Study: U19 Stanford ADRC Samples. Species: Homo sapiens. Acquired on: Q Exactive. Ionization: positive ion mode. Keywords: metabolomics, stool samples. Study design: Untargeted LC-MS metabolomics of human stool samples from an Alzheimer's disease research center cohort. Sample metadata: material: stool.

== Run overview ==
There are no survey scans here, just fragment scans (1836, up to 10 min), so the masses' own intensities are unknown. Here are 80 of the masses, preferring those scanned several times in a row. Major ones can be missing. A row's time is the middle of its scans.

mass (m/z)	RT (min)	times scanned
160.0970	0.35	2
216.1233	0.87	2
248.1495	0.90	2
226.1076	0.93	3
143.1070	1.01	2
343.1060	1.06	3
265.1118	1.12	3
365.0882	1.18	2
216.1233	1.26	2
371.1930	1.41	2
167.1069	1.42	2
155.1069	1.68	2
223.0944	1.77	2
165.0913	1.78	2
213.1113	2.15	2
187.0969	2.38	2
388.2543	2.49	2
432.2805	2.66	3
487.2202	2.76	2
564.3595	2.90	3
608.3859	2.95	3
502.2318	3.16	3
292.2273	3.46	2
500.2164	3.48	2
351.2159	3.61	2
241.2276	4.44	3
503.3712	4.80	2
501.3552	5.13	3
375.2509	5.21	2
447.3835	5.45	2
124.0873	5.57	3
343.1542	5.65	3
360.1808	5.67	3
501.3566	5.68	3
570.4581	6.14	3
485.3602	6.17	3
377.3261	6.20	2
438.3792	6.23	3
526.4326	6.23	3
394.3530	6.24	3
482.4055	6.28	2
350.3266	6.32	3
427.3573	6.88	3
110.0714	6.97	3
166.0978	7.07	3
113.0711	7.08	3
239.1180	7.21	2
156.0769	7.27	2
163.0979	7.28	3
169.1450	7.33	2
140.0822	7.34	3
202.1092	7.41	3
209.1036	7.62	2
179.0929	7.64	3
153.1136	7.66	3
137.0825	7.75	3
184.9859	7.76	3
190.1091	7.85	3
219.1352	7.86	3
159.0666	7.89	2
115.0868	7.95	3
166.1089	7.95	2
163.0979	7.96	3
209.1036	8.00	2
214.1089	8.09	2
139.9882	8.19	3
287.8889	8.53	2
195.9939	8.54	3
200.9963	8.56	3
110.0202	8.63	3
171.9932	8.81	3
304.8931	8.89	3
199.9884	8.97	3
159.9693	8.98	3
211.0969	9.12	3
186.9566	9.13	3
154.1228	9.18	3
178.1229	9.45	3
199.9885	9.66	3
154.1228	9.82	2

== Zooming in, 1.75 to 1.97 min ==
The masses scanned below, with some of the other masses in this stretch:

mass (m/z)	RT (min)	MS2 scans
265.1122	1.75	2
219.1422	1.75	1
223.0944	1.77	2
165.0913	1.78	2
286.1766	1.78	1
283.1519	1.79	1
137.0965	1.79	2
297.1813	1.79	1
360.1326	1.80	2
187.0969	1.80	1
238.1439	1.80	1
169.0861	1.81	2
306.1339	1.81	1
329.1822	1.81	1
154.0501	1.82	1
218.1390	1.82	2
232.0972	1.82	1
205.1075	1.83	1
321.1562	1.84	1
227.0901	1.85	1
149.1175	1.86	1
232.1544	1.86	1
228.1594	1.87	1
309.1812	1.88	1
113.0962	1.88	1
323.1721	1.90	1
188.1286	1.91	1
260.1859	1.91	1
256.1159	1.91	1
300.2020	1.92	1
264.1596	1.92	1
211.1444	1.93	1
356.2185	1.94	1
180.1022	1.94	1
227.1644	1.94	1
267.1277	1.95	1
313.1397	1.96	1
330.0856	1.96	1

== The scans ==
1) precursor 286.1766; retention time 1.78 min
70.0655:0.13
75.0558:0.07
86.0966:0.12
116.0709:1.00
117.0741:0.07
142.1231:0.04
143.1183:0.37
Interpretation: C13H24N3O4+; most likely C13H23N3O4 as [M+H]+. No structure assigned.
Possible structures for C13H23N3O4 [M+H]+ (probability):
  Ala-Val-Pro, CC(N)C(=O)NC(C(=O)N1CCCC1C(=O)O)C(C)C 51%
  Val-Ala-Pro, CC(NC(=O)C(N)C(C)C)C(=O)N1CCCC1C(=O)O 4%
  CC(C)CC(N)C(=O)NCC(=O)N1CCCC1C(=O)O 4%
  other 41%
Peak formulas, by exact mass:
  m/z 143.1183 C7H15N2O+ loss of C6H9NO3
  m/z 142.1231 C8H16NO+ loss of C5H8N2O3
  m/z 116.0709 C5H10NO2+ loss of C8H14N2O2
  m/z 86.0966 C5H12N+
  m/z 75.0558 C2H7N2O+
  m/z 70.0655 C4H8N+

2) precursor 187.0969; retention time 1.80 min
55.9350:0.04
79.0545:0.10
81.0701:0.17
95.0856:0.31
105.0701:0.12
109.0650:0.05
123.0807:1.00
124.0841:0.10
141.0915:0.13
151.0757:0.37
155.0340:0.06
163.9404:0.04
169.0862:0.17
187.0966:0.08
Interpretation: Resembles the [M+H]+ spectrum of Azelaic acid (O=C(O)CCCCCCCC(=O)O, m/z 189.1121); the precursor differs by -H2. Likely C9H14O4, observed as [M+H]+. The formula is firmer than the structure.
Peak formulas, by exact mass:
  m/z 187.0966 C9H15O4+ (precursor)
  m/z 169.0862 C9H13O3+ loss of H2O
  m/z 151.0757 C9H11O2+ loss of 2 H2O
  m/z 141.0915 C8H13O2+ loss of CH2O2
  m/z 123.0807 C8H11O+ loss of CH2O2 + H2O
  m/z 109.0650 C7H9O+ loss of C2H6O3
  m/z 105.0701 C8H9+
  m/z 95.0856 C7H11+ loss of C2H4O4
  m/z 81.0701 C6H9+ loss of C3H6O4
  m/z 79.0545 C6H7+ loss of C3H8O4

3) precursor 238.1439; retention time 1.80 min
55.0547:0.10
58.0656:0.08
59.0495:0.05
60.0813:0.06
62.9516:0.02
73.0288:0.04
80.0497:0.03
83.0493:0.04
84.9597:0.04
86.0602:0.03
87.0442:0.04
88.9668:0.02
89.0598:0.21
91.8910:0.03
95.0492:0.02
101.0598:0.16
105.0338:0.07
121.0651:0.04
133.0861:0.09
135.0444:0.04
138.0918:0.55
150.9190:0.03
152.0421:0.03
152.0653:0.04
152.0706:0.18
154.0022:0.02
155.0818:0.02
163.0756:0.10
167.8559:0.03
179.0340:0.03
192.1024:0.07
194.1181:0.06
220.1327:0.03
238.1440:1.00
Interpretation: Ion formula C13H20NO3+; adduct and structure open.
Peak formulas, by exact mass:
  m/z 238.1440 C13H20NO3+ (precursor)
  m/z 220.1327 C13H18NO2+ loss of H2O
  m/z 194.1181 C11H16NO2+ loss of C2H4O
  m/z 192.1024 C11H14NO2+ loss of C2H6O
  m/z 163.0756 C10H11O2+ loss of C3H9NO
  m/z 152.0706 C8H10NO2+ loss of C5H10O
  m/z 138.0918 C8H12NO+ loss of C5H8O2
  m/z 135.0444 C8H7O2+ loss of C5H13NO
  m/z 121.0651 C8H9O+ loss of C5H11NO2
  m/z 105.0338 C7H5O+ loss of C6H15NO2
  m/z 101.0598 C5H9O2+ loss of C8H11NO
  m/z 95.0492 C6H7O+ loss of C7H13NO2
  m/z 87.0442 C4H7O2+ loss of C9H13NO
  m/z 86.0602 C4H8NO+ loss of C9H12O2
  m/z 83.0493 C5H7O+ loss of C8H13NO2
  m/z 80.0497 C5H6N+ loss of C8H14O3
  m/z 73.0288 C3H5O2+ loss of C10H15NO
  m/z 60.0813 C3H10N+ loss of C10H10O3
  m/z 59.0495 C3H7O+ loss of C10H13NO2
  m/z 58.0656 C3H8N+ loss of C10H12O3
  m/z 55.0547 C4H7+ loss of C9H13NO3

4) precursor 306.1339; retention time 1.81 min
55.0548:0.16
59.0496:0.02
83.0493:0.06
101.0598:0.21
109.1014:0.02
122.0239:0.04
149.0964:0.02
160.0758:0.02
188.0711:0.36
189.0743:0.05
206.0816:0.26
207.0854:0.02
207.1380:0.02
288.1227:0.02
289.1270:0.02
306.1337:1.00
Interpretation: Ion formula probably C16H20NO5+.
Peak formulas, by exact mass:
  m/z 306.1337 C16H20NO5+ (precursor)
  m/z 288.1227 C16H18NO4+ loss of H2O
  m/z 207.1380 C13H19O2+ loss of C3HNO3
  m/z 206.0816 C11H12NO3+ loss of C5H8O2
  m/z 188.0711 C11H10NO2+ loss of C5H10O3
  m/z 160.0758 C10H10NO+ loss of C6H10O4
  m/z 149.0964 C10H13O+ loss of C6H7NO4
  m/z 122.0239 C6H4NO2+ loss of C10H16O3
  m/z 109.1014 C8H13+ loss of C8H7NO5
  m/z 101.0598 C5H9O2+
  m/z 83.0493 C5H7O+
  m/z 59.0496 C3H7O+
  m/z 55.0548 C4H7+

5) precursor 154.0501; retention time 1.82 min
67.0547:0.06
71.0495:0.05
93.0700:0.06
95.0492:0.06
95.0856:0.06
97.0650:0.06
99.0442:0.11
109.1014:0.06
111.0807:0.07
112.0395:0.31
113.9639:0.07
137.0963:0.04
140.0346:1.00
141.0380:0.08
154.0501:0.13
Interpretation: C7H8NO3+; most likely C7H7NO3 as [M+H]+. No structure assigned.
Peak formulas, by exact mass:
  m/z 154.0501 C7H8NO3+ (precursor)
  m/z 140.0346 C6H6NO3+ loss of CH2
  m/z 112.0395 C5H6NO2+ loss of C2H2O
  m/z 99.0442 C5H7O2+ loss of C2HNO
  m/z 95.0492 C6H7O+ loss of CHNO2
  m/z 71.0495 C4H7O+ loss of C3HNO2
  m/z 67.0547 C5H7+ loss of C2HNO3

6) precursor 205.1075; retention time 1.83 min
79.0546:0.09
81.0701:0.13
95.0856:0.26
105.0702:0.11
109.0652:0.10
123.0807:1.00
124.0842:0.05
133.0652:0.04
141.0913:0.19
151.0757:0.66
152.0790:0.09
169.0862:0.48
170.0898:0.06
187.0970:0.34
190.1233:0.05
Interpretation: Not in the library, but it fragments like Hydroxysebacic acid (O=C(O)CCCCCCC(O)CC(=O)O) offset by -14.0157 = -CH2. So [M+H]+ of C9H16O5. The scaffold is a hypothesis.
Peak formulas, by exact mass:
  m/z 187.0970 C9H15O4+ loss of H2O
  m/z 169.0862 C9H13O3+ loss of 2 H2O
  m/z 151.0757 C9H11O2+ loss of 3 H2O
  m/z 141.0913 C8H13O2+ loss of CH2O2 + H2O
  m/z 133.0652 C9H9O+
  m/z 123.0807 C8H11O+
  m/z 109.0652 C7H9O+
  m/z 105.0702 C8H9+
  m/z 95.0856 C7H11+ loss of C2H6O5
  m/z 81.0701 C6H9+ loss of C3H8O5
  m/z 79.0546 C6H7+

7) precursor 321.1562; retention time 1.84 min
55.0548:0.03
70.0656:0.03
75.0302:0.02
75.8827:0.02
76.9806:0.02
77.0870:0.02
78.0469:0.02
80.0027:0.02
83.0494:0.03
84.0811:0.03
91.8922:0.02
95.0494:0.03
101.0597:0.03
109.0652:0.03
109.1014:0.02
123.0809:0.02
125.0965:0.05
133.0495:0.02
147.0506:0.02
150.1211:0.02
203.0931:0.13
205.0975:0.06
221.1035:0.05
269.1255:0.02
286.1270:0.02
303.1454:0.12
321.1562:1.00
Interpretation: Ion formula probably C15H21N4O4+.
Peak formulas, by exact mass:
  m/z 321.1562 C15H21N4O4+ (precursor)
  m/z 303.1454 C15H19N4O3+ loss of H2O
  m/z 269.1255 C11H17N4O4+ loss of C4H4
  m/z 221.1035 C10H13N4O2+ loss of C5H8O2
  m/z 205.0975 C11H13N2O2+ loss of C4H8N2O2
  m/z 203.0931 C10H11N4O+ loss of C5H10O3
  m/z 133.0495 C5H9O4+ loss of C10H12N4
  m/z 125.0965 C8H13O+ loss of C7H8N4O3
  m/z 123.0809 C8H11O+ loss of C7H10N4O3
  m/z 109.1014 C8H13+
  m/z 109.0652 C7H9O+
  m/z 101.0597 C5H9O2+
  m/z 95.0494 C6H7O+
  m/z 84.0811 C5H10N+
  m/z 83.0494 C5H7O+
  m/z 78.0469 C6H6+•
  m/z 70.0656 C4H8N+
  m/z 55.0548 C4H7+

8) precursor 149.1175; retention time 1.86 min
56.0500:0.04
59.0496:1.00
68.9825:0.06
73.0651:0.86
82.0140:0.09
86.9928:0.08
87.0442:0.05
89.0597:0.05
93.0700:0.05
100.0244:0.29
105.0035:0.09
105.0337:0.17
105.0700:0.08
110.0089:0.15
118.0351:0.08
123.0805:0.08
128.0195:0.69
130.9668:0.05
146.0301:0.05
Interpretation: C7H17O3+; most likely C7H16O3 as [M+H]+. No structure assigned. Likely class: Organooxygen compounds.
Peak formulas, by exact mass:
  m/z 89.0597 C4H9O2+ loss of C3H8O
  m/z 87.0442 C4H7O2+
  m/z 73.0651 C4H9O+ loss of C3H8O2
  m/z 59.0496 C3H7O+ loss of C4H10O2

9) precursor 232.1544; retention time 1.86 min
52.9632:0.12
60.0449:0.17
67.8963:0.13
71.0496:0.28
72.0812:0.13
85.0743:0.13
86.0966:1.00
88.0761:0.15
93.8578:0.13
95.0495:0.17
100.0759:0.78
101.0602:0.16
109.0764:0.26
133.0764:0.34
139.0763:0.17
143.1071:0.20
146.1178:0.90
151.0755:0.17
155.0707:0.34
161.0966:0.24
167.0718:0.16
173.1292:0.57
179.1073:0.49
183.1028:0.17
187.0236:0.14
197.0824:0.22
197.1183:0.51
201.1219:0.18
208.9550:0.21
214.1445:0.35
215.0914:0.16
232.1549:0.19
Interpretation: Ion formula C11H22NO4+; adduct and structure open.
Peak formulas, by exact mass:
  m/z 232.1549 C11H22NO4+ (precursor)
  m/z 214.1445 C11H20NO3+ loss of H2O
  m/z 197.1183 C11H17O3+ loss of H2O + NH3
  m/z 183.1028 C10H15O3+
  m/z 179.1073 C11H15O2+ loss of 2 H2O + NH3
  m/z 161.0966 C11H13O+
  m/z 155.0707 C8H11O3+
  m/z 151.0755 C9H11O2+
  m/z 146.1178 C7H16NO2+ loss of C4H6O2
  m/z 143.1071 C8H15O2+ loss of C3H7NO2
  m/z 139.0763 C8H11O2+
  m/z 101.0602 C5H9O2+ loss of C6H13NO2
  m/z 100.0759 C5H10NO+ loss of C6H12O3
  m/z 95.0495 C6H7O+
  m/z 88.0761 C4H10NO+ loss of C7H12O3
  m/z 86.0966 C5H12N+ loss of C6H10O4
  m/z 72.0812 C4H10N+ loss of C7H12O4
  m/z 71.0496 C4H7O+ loss of C7H15NO3
  m/z 60.0449 C2H6NO+ loss of C9H16O3

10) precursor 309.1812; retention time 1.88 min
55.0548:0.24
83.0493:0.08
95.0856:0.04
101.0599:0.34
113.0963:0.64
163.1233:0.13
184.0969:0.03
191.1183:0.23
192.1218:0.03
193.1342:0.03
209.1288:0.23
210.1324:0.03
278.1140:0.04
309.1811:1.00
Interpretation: Ion formula C16H25N2O4+; adduct and structure open.
Peak formulas, by exact mass:
  m/z 309.1811 C16H25N2O4+ (precursor)
  m/z 209.1288 C11H17N2O2+ loss of C5H8O2
  m/z 193.1342 C11H17N2O+ loss of C5H8O3
  m/z 191.1183 C11H15N2O+ loss of C5H10O3
  m/z 184.0969 C9H14NO3+ loss of C7H11NO
  m/z 163.1233 C10H15N2+ loss of C6H10O4
  m/z 113.0963 C7H13O+ loss of C9H12N2O3
  m/z 101.0599 C5H9O2+
  m/z 95.0856 C7H11+
  m/z 83.0493 C5H7O+
  m/z 55.0548 C4H7+

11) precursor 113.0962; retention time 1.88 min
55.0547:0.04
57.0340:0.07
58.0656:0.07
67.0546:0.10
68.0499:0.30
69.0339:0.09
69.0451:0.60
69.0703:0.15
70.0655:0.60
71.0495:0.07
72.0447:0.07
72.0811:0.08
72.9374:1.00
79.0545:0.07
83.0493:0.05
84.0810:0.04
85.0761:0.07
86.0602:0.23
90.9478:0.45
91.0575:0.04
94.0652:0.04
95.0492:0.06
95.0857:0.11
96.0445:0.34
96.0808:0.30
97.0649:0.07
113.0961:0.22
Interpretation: Losses from the precursor: H2O to 95.0857. Small ions: 97.0649 C6H9O+, 95.0857 C7H11+, 85.0761 C4H9N2+, 72.0811 C4H10N+, 71.0495 C4H7O+, 70.0655 C4H8N+, 69.0703 C5H9+, 69.0451 C3H5N2+, 69.0339 C4H5O+, 68.0499 C4H6N+, 67.0546 C5H7+, 58.0656 C3H8N+, 57.0340 C3H5O+. Possible markers: 70.0655 (proline immonium). Formula: undetermined. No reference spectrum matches.

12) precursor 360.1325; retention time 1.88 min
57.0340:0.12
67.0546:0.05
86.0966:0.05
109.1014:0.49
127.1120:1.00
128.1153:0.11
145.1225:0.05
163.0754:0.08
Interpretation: Small ions: 145.1225 C8H17O2+, 127.1120 C8H15O+, 109.1014 C8H13+, 86.0966 C5H12N+, 67.0546 C5H7+, 57.0340 C3H5O+. Candidate ion formulas, none certain: C12H26NO9S+ 0.43. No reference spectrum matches.

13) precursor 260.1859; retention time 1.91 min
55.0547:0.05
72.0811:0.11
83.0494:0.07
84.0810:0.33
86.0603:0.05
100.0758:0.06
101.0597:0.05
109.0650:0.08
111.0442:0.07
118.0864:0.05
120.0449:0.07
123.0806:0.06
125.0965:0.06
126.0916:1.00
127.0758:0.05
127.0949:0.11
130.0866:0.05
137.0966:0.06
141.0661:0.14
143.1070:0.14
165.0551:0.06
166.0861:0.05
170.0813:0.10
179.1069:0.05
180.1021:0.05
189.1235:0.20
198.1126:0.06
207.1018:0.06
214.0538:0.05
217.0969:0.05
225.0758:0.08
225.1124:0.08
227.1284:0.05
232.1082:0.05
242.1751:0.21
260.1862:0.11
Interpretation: Ion formula C13H26NO4+; adduct and structure open.
Peak formulas, by exact mass:
  m/z 260.1862 C13H26NO4+ (precursor)
  m/z 242.1751 C13H24NO3+ loss of H2O
  m/z 198.1126 C10H16NO3+
  m/z 180.1021 C10H14NO2+
  m/z 179.1069 C11H15O2+
  m/z 143.1070 C8H15O2+ loss of C5H11NO2
  m/z 137.0966 C9H13O+
  m/z 130.0866 C6H12NO2+ loss of C7H14O2
  m/z 127.0758 C7H11O2+ loss of C6H15NO2
  m/z 126.0916 C7H12NO+ loss of C6H14O3
  m/z 125.0965 C8H13O+ loss of C5H13NO3
  m/z 123.0806 C8H11O+
  m/z 120.0449 C7H6NO+
  m/z 118.0864 C5H12NO2+ loss of C8H14O2
  m/z 111.0442 C6H7O2+
  m/z 109.0650 C7H9O+
  m/z 101.0597 C5H9O2+ loss of C8H17NO2
  m/z 100.0758 C5H10NO+ loss of C8H16O3
  m/z 86.0603 C4H8NO+ loss of C9H18O3
  m/z 84.0810 C5H10N+ loss of C8H16O4
  m/z 83.0494 C5H7O+ loss of C8H19NO3
  m/z 72.0811 C4H10N+ loss of C9H16O4
  m/z 55.0547 C4H7+

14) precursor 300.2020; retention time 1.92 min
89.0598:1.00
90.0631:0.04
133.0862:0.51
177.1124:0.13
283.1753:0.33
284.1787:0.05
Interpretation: C12H26O7, seen as [M+NH4]+; assigned to Hexaethylene glycol, OCCOCCOCCOCCOCCOCCO.
Possible structures for C12H26O7 [M+NH4]+ (probability):
  Hexaethylene glycol, OCCOCCOCCOCCOCCOCCO 94%
  other 6%
Peak formulas, by exact mass:
  m/z 283.1753 C12H27O7+ loss of NH3
  m/z 133.0862 C6H13O3+ from *CCOCCOCCO
  m/z 89.0598 C4H9O2+ from *CCOCCO

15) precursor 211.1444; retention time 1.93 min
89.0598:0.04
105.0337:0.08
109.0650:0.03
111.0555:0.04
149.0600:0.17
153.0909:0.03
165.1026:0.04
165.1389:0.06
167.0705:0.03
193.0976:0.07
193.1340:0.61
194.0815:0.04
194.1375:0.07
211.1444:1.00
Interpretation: Ion formula C11H19N2O2+; adduct and structure open.
Peak formulas, by exact mass:
  m/z 211.1444 C11H19N2O2+ (precursor)
  m/z 193.1340 C11H17N2O+ loss of H2O
  m/z 165.1389 C10H17N2+ loss of CH2O2
  m/z 165.1026 C9H13N2O+ loss of C2H6O
  m/z 153.0909 C9H13O2+ loss of C2H6N2
  m/z 111.0555 C5H7N2O+ loss of C6H12O
  m/z 109.0650 C7H9O+ loss of C4H10N2O
  m/z 105.0337 C7H5O+

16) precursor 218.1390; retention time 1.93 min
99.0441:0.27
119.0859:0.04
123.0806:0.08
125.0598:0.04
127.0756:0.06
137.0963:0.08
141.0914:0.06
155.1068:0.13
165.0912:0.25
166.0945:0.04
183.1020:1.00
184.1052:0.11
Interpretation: C10H20NO4+; most likely C10H16O4 as [M+NH4]+. No structure assigned.
Possible structures for C10H16O4 [M+NH4]+ (probability):
  6,9-dioxo-decanoic acid, CC(=O)CCC(=O)CCCCC(=O)O 18%
  other 82%
Peak formulas, by exact mass:
  m/z 183.1020 C10H15O3+ loss of H2O + NH3
  m/z 165.0912 C10H13O2+ loss of 2 H2O + NH3
  m/z 155.1068 C9H15O2+ loss of CH5NO2
  m/z 141.0914 C8H13O2+ loss of C2H7NO2
  m/z 137.0963 C9H13O+
  m/z 127.0756 C7H11O2+ loss of C3H9NO2
  m/z 125.0598 C7H9O2+
  m/z 123.0806 C8H11O+
  m/z 119.0859 C9H11+
  m/z 99.0441 C5H7O2+ loss of C5H13NO2

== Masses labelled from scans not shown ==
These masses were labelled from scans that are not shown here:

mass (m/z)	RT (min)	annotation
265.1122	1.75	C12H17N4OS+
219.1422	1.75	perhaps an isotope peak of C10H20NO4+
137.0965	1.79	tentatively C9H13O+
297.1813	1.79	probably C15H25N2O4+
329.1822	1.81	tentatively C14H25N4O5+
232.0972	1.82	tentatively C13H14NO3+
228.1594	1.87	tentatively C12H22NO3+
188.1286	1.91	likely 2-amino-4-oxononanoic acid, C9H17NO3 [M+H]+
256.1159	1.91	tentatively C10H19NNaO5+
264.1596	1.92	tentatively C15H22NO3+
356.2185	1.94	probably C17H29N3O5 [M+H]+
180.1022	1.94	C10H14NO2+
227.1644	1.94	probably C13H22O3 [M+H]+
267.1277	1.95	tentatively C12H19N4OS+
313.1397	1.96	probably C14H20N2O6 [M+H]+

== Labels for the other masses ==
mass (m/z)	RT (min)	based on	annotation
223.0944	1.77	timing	probably [M+Na]+ of the molecule that gives 218.1390 (C10H16O4)
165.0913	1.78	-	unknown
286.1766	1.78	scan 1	probably C13H23N3O4 [M+H]+
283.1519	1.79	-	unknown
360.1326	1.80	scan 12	unknown
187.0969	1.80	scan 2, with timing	probably [M+H-H2O]+ of the molecule that gives 205.1075 (C9H16O5)
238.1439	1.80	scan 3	C13H20NO3+
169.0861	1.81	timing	probably [M+H-2H2O]+ of the molecule that gives 205.1075 (C9H16O5)
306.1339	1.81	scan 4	tentatively C16H20NO5+
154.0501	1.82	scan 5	probably C7H7NO3 [M+H]+
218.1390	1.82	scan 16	probably C10H16O4 [M+NH4]+
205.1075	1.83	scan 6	probably C9H16O5 [M+H]+
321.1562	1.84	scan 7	tentatively C15H21N4O4+
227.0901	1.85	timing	probably [M+Na]+ of the molecule that gives 205.1075 (C9H16O5)
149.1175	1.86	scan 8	probably C7H16O3 [M+H]+
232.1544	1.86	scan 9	C11H22NO4+
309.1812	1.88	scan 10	C16H25N2O4+
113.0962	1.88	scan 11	unknown
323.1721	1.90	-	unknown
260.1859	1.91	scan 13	C13H26NO4+
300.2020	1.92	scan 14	Hexaethylene glycol, C12H26O7 [M+NH4]+, usually a lab contaminant
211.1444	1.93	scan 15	C11H19N2O2+
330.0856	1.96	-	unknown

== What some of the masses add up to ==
- At 1.82 min, 2 masses probably come from one molecule, C10H16O4: 218.1390 [M+NH4]+ and 223.0944 [M+Na]+.
- At 1.83 min, 4 masses probably come from one molecule, C9H16O5: 205.1075 [M+H]+, 227.0901 [M+Na]+, 187.0969 [M+H-H2O]+ and 169.0861 [M+H-2H2O]+.